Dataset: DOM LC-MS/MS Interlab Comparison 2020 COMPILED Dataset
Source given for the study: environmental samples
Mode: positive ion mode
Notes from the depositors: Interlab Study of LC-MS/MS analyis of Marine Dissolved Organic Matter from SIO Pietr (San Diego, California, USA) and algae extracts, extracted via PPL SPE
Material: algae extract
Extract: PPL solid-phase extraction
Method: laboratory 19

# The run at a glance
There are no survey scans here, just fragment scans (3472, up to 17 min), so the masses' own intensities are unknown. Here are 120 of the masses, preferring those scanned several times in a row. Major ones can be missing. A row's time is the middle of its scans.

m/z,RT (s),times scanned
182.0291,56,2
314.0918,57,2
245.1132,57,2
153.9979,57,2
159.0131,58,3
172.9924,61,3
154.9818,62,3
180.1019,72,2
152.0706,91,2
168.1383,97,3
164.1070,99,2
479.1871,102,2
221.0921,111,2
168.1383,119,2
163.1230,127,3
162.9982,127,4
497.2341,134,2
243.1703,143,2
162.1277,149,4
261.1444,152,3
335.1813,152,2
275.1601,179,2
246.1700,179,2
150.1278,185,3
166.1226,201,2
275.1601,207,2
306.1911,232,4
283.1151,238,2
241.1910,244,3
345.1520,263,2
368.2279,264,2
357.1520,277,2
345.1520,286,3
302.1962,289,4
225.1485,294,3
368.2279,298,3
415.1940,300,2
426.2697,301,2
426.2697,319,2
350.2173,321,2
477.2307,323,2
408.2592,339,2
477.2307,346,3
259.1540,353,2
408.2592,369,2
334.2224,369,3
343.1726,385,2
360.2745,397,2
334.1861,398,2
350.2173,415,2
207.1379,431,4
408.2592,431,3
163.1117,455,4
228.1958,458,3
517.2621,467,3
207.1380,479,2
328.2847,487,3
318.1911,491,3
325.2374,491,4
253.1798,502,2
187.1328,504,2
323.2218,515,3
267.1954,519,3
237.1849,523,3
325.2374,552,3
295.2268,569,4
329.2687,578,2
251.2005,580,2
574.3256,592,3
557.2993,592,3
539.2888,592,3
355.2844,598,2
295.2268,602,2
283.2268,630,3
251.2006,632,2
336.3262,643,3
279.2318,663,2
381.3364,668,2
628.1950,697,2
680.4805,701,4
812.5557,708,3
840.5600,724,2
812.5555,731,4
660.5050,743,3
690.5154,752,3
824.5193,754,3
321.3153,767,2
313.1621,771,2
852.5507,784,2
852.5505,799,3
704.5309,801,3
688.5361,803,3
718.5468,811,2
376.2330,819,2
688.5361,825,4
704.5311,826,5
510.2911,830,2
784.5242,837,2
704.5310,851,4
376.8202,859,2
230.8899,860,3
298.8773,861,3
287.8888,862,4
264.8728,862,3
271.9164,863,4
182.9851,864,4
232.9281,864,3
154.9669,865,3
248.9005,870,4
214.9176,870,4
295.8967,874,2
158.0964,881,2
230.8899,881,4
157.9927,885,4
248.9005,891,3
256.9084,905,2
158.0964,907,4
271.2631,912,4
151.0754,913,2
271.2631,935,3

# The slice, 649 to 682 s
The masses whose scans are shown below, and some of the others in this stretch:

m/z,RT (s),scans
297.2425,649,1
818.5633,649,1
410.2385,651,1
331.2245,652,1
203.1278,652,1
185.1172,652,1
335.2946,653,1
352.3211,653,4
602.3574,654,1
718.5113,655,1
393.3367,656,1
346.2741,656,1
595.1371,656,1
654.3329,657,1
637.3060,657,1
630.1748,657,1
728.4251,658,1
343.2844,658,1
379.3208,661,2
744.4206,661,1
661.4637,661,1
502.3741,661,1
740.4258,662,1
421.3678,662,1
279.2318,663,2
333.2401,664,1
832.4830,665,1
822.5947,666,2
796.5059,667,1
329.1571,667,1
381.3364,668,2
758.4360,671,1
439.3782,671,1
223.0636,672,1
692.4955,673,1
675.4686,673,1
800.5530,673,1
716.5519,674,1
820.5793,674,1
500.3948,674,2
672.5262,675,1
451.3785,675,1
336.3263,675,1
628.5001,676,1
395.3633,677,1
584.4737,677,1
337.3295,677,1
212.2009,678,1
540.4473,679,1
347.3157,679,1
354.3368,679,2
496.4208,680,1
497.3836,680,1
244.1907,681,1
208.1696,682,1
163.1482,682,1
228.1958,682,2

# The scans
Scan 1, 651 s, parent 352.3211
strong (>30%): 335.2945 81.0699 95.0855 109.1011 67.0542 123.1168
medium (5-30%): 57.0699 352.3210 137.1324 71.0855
Tentatively the lipid FA 22:3 (C22H38O2, [M+NH4]+). Estimated probability 0.51.
Peak formulas, by exact mass: m/z 352.3210 precursor | m/z 335.2945 C22H39O2+ (loss of NH3) | m/z 137.1324 C10H17+ | m/z 109.1011 C8H13+ | m/z 95.0855 C7H11+ | m/z 81.0699 C6H9+ | m/z 71.0855 C5H11+ | m/z 67.0542 C5H7+ | m/z 57.0699 C4H9+

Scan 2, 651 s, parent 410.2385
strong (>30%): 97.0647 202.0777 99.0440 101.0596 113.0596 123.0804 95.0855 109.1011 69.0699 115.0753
C18H36NO9+; most likely C18H32O9 as [M+NH4]+. No structure assigned. Estimated probability 0.89.
Peak formulas, by exact mass: m/z 115.0753 C6H11O2+ | m/z 113.0596 C6H9O2+ | m/z 109.1011 C8H13+ | m/z 101.0596 C5H9O2+ | m/z 99.0440 C5H7O2+ | m/z 97.0647 C6H9O+ | m/z 95.0855 C7H11+ | m/z 69.0699 C5H9+

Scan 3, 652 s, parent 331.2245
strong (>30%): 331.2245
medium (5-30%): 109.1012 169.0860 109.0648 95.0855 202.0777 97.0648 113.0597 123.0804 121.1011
Best ion formula, uncertain: C19H32NaO3+. This ion alone may not settle the call. Estimated probability 0.77.
Peak formulas, by exact mass: m/z 331.2245 precursor | m/z 169.0860 C9H13O3+ (loss of C10H19Na) | m/z 113.0597 C6H9O2+ | m/z 109.1012 C8H13+ | m/z 109.0648 C7H9O+ | m/z 97.0648 C6H9O+ | m/z 95.0855 C7H11+

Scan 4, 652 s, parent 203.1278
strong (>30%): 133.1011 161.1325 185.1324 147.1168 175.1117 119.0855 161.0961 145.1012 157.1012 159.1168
The ion is C10H19O4+. This scan alone may not settle the call.

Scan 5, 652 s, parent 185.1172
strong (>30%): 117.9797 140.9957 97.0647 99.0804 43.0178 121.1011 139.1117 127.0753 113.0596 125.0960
C10H17O3+; most likely C10H16O3 as [M+H]+. No structure assigned. Estimated probability 0.83.
Peak formulas, by exact mass: m/z 139.1117 C9H15O+ (loss of CH2O2) | m/z 127.0753 C7H11O2+ (loss of C3H6O) | m/z 113.0596 C6H9O2+ (loss of C4H8O) | m/z 99.0804 C6H11O+ (loss of C4H6O2) | m/z 97.0647 C6H9O+ (loss of C4H8O2) | m/z 43.0178 C2H3O+ (loss of C8H14O2)

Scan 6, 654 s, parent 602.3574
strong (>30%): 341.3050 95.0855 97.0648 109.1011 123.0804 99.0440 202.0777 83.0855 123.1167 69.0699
Tentatively the lipid SQMG 18:0 (C27H52O11S, [M+NH4]+). This scan alone may not settle the call. Estimated probability 0.56.
Peak formulas, by exact mass: m/z 341.3050 C21H41O3+ | m/z 109.1011 C8H13+ | m/z 99.0440 C5H7O2+ | m/z 97.0648 C6H9O+ | m/z 95.0855 C7H11+ | m/z 83.0855 C6H11+ | m/z 69.0699 C5H9+

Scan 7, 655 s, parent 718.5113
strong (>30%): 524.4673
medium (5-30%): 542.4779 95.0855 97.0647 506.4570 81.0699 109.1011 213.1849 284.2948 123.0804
C38H72NO11+; most likely C38H71NO11 as [M+H]+. No structure assigned. Estimated probability 0.74.
Peak formulas, by exact mass: m/z 542.4779 C32H64NO5+ (loss of C6H8O6) | m/z 524.4673 C32H62NO4+ (loss of C6H10O7) | m/z 506.4570 C32H60NO3+ | m/z 284.2948 C18H38NO+ | m/z 213.1849 C13H25O2+ | m/z 109.1011 C8H13+ | m/z 97.0647 C6H9O+ | m/z 95.0855 C7H11+ | m/z 81.0699 C6H9+
Possible structures for C38H71NO11 [M+H]+ (probability): CCCCCCCCCC=CCCCC(O)C(O)C(COC1OC(C(=O)O)C(O)C(O)C1O)NC(=O)C(O)CCCCCCCCCCCC (in silico): 0.12 | not listed: 0.88

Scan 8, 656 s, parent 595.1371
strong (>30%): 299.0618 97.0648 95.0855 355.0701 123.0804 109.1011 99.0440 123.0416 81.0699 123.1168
Small ions: 109.1011 C8H13+, 99.0440 C5H7O2+, 97.0648 C6H9O+, 95.0855 C7H11+, 81.0699 C6H9+.

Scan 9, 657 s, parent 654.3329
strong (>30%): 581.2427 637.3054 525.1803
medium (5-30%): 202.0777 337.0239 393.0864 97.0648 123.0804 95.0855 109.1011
Best ion formula, uncertain: C33H54NO8P2+. Estimated probability 0.65.
Peak formulas, by exact mass: m/z 637.3054 C33H51O8P2+ (loss of NH3) | m/z 581.2427 C29H43O8P2+ (loss of C4H11N) | m/z 525.1803 C25H35O8P2+ (loss of C8H19N) | m/z 393.0864 C15H23O8P2+ | m/z 337.0239 C11H15O8P2+ | m/z 109.1011 C8H13+ | m/z 97.0648 C6H9O+ | m/z 95.0855 C7H11+

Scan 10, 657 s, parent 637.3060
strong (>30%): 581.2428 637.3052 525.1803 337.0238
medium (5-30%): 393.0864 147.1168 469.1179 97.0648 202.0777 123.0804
[M+H]+ of C33H50O8P2; best candidate, uncertain: CC(C)(C)c1ccc(OP2(=O)OCC3(CO2)COP(=O)(Oc2ccc(C(C)(C)C)cc2C(C)(C)C)OC3)c(C(C)(C)C)c1. This scan alone may not settle the call. Estimated probability 0.60.
Peak formulas, by exact mass: m/z 637.3052 precursor | m/z 581.2428 C29H43O8P2+ (loss of C4H8) | m/z 525.1803 C25H35O8P2+ (loss of C8H16) | m/z 469.1179 C21H27O8P2+ (loss of C12H24) | m/z 393.0864 C15H23O8P2+ | m/z 337.0238 C11H15O8P2+ | m/z 147.1168 C11H15+ | m/z 97.0648 C6H9O+
Possible structures for C33H50O8P2 [M+H]+ (probability): CC(C)(C)c1ccc(OP2(=O)OCC3(CO2)COP(=O)(Oc2ccc(C(C)(C)C)cc2C(C)(C)C)OC3)c(C(C)(C)C)c1: 0.60 | not listed: 0.40

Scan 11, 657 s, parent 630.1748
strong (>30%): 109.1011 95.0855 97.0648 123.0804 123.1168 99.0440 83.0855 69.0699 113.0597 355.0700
Reads as siloxane background ion. This scan alone may not settle the call. Estimated probability 0.90.

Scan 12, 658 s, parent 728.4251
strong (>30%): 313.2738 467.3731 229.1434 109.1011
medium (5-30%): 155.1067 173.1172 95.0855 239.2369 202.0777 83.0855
Tentatively the lipid SQDG 25:1;O (C34H62O13S, [M+NH4]+). Estimated probability 0.83.
Peak formulas, by exact mass: m/z 467.3731 C28H51O5+ | m/z 313.2738 C19H37O3+ | m/z 239.2369 C16H31O+ | m/z 229.1434 C12H21O4+ | m/z 173.1172 C9H17O3+ | m/z 155.1067 C9H15O2+ | m/z 109.1011 C8H13+ | m/z 95.0855 C7H11+ | m/z 83.0855 C6H11+

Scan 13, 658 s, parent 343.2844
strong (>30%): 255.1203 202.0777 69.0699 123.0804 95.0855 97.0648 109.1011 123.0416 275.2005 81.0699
C20H39O4+; most likely C20H38O4 as [M+H]+. No structure assigned. This scan alone may not settle the call. Estimated probability 0.89.
Peak formulas, by exact mass: m/z 109.1011 C8H13+ | m/z 97.0648 C6H9O+ | m/z 95.0855 C7H11+ | m/z 81.0699 C6H9+ | m/z 69.0699 C5H9+

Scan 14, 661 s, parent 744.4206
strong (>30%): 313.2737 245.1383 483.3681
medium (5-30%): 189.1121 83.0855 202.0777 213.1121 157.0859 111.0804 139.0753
C34H66NO14S+; most likely C34H62O14S as [M+NH4]+. No structure assigned. Estimated probability 0.81.
Peak formulas, by exact mass: m/z 483.3681 C28H51O6+ | m/z 313.2737 C19H37O3+ | m/z 245.1383 C12H21O5+ | m/z 213.1121 C11H17O4+ | m/z 189.1121 C9H17O4+ | m/z 157.0859 C8H13O3+ | m/z 139.0753 C8H11O2+ | m/z 111.0804 C7H11O+ | m/z 83.0855 C6H11+

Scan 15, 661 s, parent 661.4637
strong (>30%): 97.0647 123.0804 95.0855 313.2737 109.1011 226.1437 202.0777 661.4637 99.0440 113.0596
Formula candidates: C31H65F3N4O5P+, score 0.81; C34H65N2O10+, score 0.17. The first would be C31H64F3N4O5P as [M+H]+. Assuming C31H65F3N4O5P+: assigned product ions: 113.0596 C6H9O2+, 109.1011 C8H13+, 99.0440 C5H7O2+, 95.0855 C7H11+.

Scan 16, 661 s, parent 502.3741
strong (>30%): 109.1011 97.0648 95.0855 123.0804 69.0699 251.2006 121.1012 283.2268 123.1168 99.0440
Best ion formula, uncertain: C27H52NO7+. Estimated probability 0.67.
Peak formulas, by exact mass: m/z 283.2268 C17H31O3+ | m/z 251.2006 C16H27O2+ | m/z 109.1011 C8H13+ | m/z 99.0440 C5H7O2+ | m/z 97.0648 C6H9O+ | m/z 95.0855 C7H11+ | m/z 69.0699 C5H9+

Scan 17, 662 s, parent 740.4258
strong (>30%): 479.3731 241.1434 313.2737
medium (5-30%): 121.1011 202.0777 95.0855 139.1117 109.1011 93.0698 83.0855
C35H66NO13S+; most likely C35H62O13S as [M+NH4]+. No structure assigned. Estimated probability 0.81.
Peak formulas, by exact mass: m/z 479.3731 C29H51O5+ | m/z 313.2737 C19H37O3+ | m/z 241.1434 C13H21O4+ | m/z 139.1117 C9H15O+ | m/z 109.1011 C8H13+ | m/z 95.0855 C7H11+ | m/z 93.0698 C7H9+ | m/z 83.0855 C6H11+

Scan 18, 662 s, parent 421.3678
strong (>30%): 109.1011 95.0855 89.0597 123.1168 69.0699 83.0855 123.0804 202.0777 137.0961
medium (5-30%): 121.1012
C27H49O3+; most likely C27H48O3 as [M+H]+. No structure assigned. Estimated probability 0.74.
Peak formulas, by exact mass: m/z 109.1011 C8H13+ | m/z 95.0855 C7H11+ | m/z 83.0855 C6H11+ | m/z 69.0699 C5H9+

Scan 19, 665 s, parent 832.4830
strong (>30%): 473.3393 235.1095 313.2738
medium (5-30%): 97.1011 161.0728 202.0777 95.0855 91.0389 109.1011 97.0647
Small ions: 109.1011 C8H13+, 97.1011 C7H13+, 97.0647 C6H9O+, 95.0855 C7H11+, 91.0389 C3H7O3+.

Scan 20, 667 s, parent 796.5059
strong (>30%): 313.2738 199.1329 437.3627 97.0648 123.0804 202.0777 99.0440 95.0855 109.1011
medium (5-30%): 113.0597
Small ions: 113.0597 C6H9O2+, 109.1011 C8H13+, 99.0440 C5H7O2+, 97.0648 C6H9O+, 95.0855 C7H11+.

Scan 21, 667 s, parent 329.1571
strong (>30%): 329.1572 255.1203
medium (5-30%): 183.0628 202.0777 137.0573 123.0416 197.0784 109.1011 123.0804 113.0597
C14H26NaO7+; most likely C14H26O7 as [M+Na]+. No structure assigned. Estimated probability 0.81.
Peak formulas, by exact mass: m/z 329.1572 precursor | m/z 255.1203 C11H20NaO5+ (loss of C3H6O2) | m/z 197.0784 C8H14NaO4+ (loss of C6H12O3) | m/z 183.0628 C7H12NaO4+ (loss of C7H14O3) | m/z 137.0573 C6H10NaO2+ (loss of C8H16O5) | m/z 123.0416 C5H8NaO2+ | m/z 113.0597 C6H9O2+ | m/z 109.1011 C8H13+

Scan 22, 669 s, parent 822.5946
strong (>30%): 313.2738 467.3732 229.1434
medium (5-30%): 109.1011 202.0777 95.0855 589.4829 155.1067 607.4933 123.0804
C43H84NO13+; most likely C43H80O13 as [M+NH4]+. No structure assigned. Estimated probability 0.74.
Peak formulas, by exact mass: m/z 467.3732 C28H51O5+ | m/z 313.2738 C19H37O3+ | m/z 229.1434 C12H21O4+ | m/z 155.1067 C9H15O2+ | m/z 109.1011 C8H13+ | m/z 95.0855 C7H11+

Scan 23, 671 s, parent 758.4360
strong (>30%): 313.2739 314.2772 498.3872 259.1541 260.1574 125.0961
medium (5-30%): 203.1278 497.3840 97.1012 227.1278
C35H68NO14S+; most likely C35H64O14S as [M+NH4]+. No structure assigned. Estimated probability 0.86. Class: Glycerolipids. This scan alone may not settle the call.
Peak formulas, by exact mass: m/z 497.3840 C29H53O6+ | m/z 313.2739 C19H37O3+ | m/z 259.1541 C13H23O5+ | m/z 227.1278 C12H19O4+ | m/z 203.1278 C10H19O4+ | m/z 97.1012 C7H13+

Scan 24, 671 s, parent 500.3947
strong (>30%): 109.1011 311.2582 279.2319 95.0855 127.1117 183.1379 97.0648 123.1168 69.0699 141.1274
C28H54NO6+; most likely C28H50O6 as [M+NH4]+. No structure assigned. Estimated probability 0.87.
Peak formulas, by exact mass: m/z 311.2582 C19H35O3+ (loss of C9H19NO3) | m/z 279.2319 C18H31O2+ | m/z 183.1379 C11H19O2+ | m/z 141.1274 C9H17O+ | m/z 127.1117 C8H15O+ | m/z 109.1011 C8H13+ | m/z 97.0648 C6H9O+ | m/z 95.0855 C7H11+ | m/z 69.0699 C5H9+

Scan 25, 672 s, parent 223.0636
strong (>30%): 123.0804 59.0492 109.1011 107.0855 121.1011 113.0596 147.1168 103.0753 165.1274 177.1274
Small ions: 113.0596 C6H9O2+, 107.0855 C8H11+, 103.0753 C5H11O2+, 59.0492 C3H7O+.

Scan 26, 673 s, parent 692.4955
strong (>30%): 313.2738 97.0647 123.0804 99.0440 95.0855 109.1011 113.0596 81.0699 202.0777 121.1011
Small ions: 113.0596 C6H9O2+, 109.1011 C8H13+, 99.0440 C5H7O2+, 97.0647 C6H9O+, 95.0855 C7H11+, 81.0699 C6H9+.

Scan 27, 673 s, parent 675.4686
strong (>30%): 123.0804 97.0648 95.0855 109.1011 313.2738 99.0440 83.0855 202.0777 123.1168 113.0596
Formula candidates: C36H67O11+, score 0.56. The first would be C36H66O11 as [M+H]+. Assuming C36H67O11+: peaks explained: 313.2738 C19H37O3+, 113.0596 C6H9O2+, 109.1011 C8H13+, 99.0440 C5H7O2+, 97.0648 C6H9O+, 95.0855 C7H11+, 83.0855 C6H11+.

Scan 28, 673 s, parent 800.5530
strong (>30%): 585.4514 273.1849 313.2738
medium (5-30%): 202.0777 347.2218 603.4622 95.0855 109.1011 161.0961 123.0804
Small ions: 109.1011 C8H13+, 95.0855 C7H11+.

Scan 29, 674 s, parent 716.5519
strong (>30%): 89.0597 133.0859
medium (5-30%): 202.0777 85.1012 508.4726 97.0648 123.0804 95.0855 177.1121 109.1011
C36H78NO12+; most likely C36H74O12 as [M+NH4]+. No structure assigned. Estimated probability 0.75.
Peak formulas, by exact mass: m/z 177.1121 C8H17O4+ | m/z 133.0859 C6H13O3+ | m/z 109.1011 C8H13+ | m/z 97.0648 C6H9O+ | m/z 95.0855 C7H11+ | m/z 89.0597 C4H9O2+ | m/z 85.1012 C6H13+
Possible structures for C36H74O12 [M+NH4]+ (probability): CCCCCCCCCCCCCCOCCOCCOCCOCCOCCOCCOCCOCCOCCOCCOCCO: 0.14 | not listed: 0.86

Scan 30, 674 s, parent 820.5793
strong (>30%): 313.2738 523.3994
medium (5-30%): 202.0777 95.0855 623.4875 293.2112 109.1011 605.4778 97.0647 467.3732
Small ions: 109.1011 C8H13+, 97.0647 C6H9O+, 95.0855 C7H11+.

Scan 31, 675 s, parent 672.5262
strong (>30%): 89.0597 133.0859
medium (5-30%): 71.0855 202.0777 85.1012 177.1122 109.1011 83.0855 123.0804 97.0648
C34H74NO11+; most likely C34H70O11 as [M+NH4]+. No structure assigned. Estimated probability 0.75. Class: Organooxygen compounds.
Peak formulas, by exact mass: m/z 177.1122 C8H17O4+ | m/z 133.0859 C6H13O3+ | m/z 109.1011 C8H13+ | m/z 97.0648 C6H9O+ | m/z 89.0597 C4H9O2+ | m/z 85.1012 C6H13+ | m/z 83.0855 C6H11+ | m/z 71.0855 C5H11+
Possible structures for C34H70O11 [M+NH4]+ (probability): CCCCCCCCCCCCCCOCCOCCOCCOCCOCCOCCOCCOCCOCCOCCO: 0.40 | CCCCCCCOCCOCCOCCOCCOCCOCCOCCOCCOCCOCCOCCCCCCC: 0.13 | not listed: 0.47

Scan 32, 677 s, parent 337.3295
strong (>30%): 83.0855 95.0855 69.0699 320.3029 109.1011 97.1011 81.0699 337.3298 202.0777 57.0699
Best ion formula, uncertain: C22H42NO+. The selected precursor is its M+1 isotope peak. Estimated probability 0.71.

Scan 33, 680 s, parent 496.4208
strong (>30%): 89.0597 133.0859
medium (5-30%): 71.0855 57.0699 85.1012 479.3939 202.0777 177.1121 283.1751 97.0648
[M+NH4]+ of C26H54O7; a weak lead is 3,6,9,12,15,18-Hexaoxadotriacontan-1-ol, CCCCCCCCCCCCCCOCCOCCOCCOCCOCCOCCO or something close to it. Estimated probability 0.56.
Peak formulas, by exact mass: m/z 479.3939 C26H55O7+ (loss of NH3) | m/z 283.1751 C12H27O7+ | m/z 97.0648 C6H9O+ | m/z 85.1012 C6H13+ | m/z 71.0855 C5H11+ | m/z 57.0699 C4H9+

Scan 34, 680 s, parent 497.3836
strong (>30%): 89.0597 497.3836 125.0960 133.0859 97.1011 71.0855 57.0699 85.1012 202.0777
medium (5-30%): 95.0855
Best ion formula, uncertain: C29H53O6+. This scan alone may not settle the call. Estimated probability 0.79.
Peak formulas, by exact mass: m/z 497.3836 precursor | m/z 97.1011 C7H13+ | m/z 95.0855 C7H11+ | m/z 85.1012 C6H13+ | m/z 71.0855 C5H11+ | m/z 57.0699 C4H9+

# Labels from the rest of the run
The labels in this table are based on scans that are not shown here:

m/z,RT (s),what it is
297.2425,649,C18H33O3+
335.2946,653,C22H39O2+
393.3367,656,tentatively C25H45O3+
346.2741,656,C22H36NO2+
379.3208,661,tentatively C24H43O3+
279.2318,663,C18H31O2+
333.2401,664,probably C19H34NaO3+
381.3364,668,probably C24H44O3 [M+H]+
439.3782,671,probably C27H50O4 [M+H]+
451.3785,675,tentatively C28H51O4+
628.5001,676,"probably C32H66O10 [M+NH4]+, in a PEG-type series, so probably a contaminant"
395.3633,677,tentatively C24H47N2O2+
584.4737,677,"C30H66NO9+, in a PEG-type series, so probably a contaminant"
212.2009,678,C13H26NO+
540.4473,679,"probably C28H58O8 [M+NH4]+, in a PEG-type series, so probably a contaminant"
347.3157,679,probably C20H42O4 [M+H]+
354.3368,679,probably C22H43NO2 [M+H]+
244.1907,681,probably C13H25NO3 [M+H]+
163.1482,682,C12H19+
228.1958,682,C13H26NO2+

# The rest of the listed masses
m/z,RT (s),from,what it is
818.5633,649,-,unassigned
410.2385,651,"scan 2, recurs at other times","probably C18H32O9 [M+NH4]+ (perhaps background, or a peak's tail)"
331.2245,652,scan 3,tentatively C19H32NaO3+
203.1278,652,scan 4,probably C10H19O4+
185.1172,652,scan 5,probably C10H16O3 [M+H]+
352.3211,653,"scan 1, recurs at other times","tentatively FA 22:3, C22H38O2 [M+NH4]+ (perhaps background, or a peak's tail)"
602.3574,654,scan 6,"tentatively SQMG 18:0, C27H52O11S [M+NH4]+"
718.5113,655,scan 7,probably C38H71NO11 [M+H]+
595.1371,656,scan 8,unassigned
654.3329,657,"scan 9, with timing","probably [M+NH4]+ of the molecule that gives 637.3060 (C33H50O8P2), usually a lab contaminant"
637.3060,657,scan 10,"tentatively CC(C)(C)c1ccc(OP2(=O)OCC3(CO2)COP(=O)(Oc2ccc(C(C)(C)C)cc2C(C)(C)C)OC3)c(C(C)(C)C)c1, C33H50O8P2 [M+H]+, usually a lab contaminant"
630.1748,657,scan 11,probably a siloxane background ion
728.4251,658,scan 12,"tentatively SQDG 25:1;O, C34H62O13S [M+NH4]+"
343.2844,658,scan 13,probably C20H38O4 [M+H]+
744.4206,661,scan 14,probably C34H62O14S [M+NH4]+
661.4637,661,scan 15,unassigned
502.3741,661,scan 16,tentatively C27H52NO7+
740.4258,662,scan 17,probably C35H62O13S [M+NH4]+
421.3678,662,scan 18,probably C27H48O3 [M+H]+
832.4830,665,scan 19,unassigned
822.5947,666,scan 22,probably C43H80O13 [M+NH4]+
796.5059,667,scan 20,unassigned
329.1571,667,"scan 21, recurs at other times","probably C14H26O7 [M+Na]+ (perhaps background, or a peak's tail)"
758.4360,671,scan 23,probably C35H64O14S [M+NH4]+
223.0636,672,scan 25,unassigned
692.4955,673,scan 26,unassigned
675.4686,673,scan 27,unassigned
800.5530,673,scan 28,unassigned
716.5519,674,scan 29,"probably C36H74O12 [M+NH4]+, in a PEG-type series, so probably a contaminant"
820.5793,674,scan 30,unassigned
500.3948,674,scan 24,probably C28H50O6 [M+NH4]+
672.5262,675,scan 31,"probably C34H70O11 [M+NH4]+, in a PEG-type series, so probably a contaminant"
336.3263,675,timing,probably [M+H-H2O]+ of the molecule that gives 354.3368 (C22H43NO2)
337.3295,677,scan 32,perhaps an isotope peak of C22H42NO+
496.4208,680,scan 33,"tentatively 3,6,9,12,15,18-Hexaoxadotriacontan-1-ol or an isomer, C26H54O7 [M+NH4]+, usually a lab contaminant"
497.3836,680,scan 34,tentatively C29H53O6+
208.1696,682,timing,probably [M+H-2H2O]+ of the molecule that gives 244.1907 (C13H25NO3)

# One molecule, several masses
- At 657 s, 2 masses probably come from one molecule, tentatively CC(C)(C)c1ccc(OP2(=O)OCC3(CO2)COP(=O)(Oc2ccc(C(C)(C)C)cc2C(C)(C)C)OC3)c(C(C)(C)C)c1 (C33H50O8P2), usually a lab contaminant: 637.3060 [M+H]+ and 654.3329 [M+NH4]+.
- At 679 s, 2 masses probably come from one molecule, C22H43NO2: 354.3368 [M+H]+ and 336.3263 [M+H-H2O]+.
- At 681 s, 2 masses probably come from one molecule, C13H25NO3: 244.1907 [M+H]+ and 208.1696 [M+H-2H2O]+.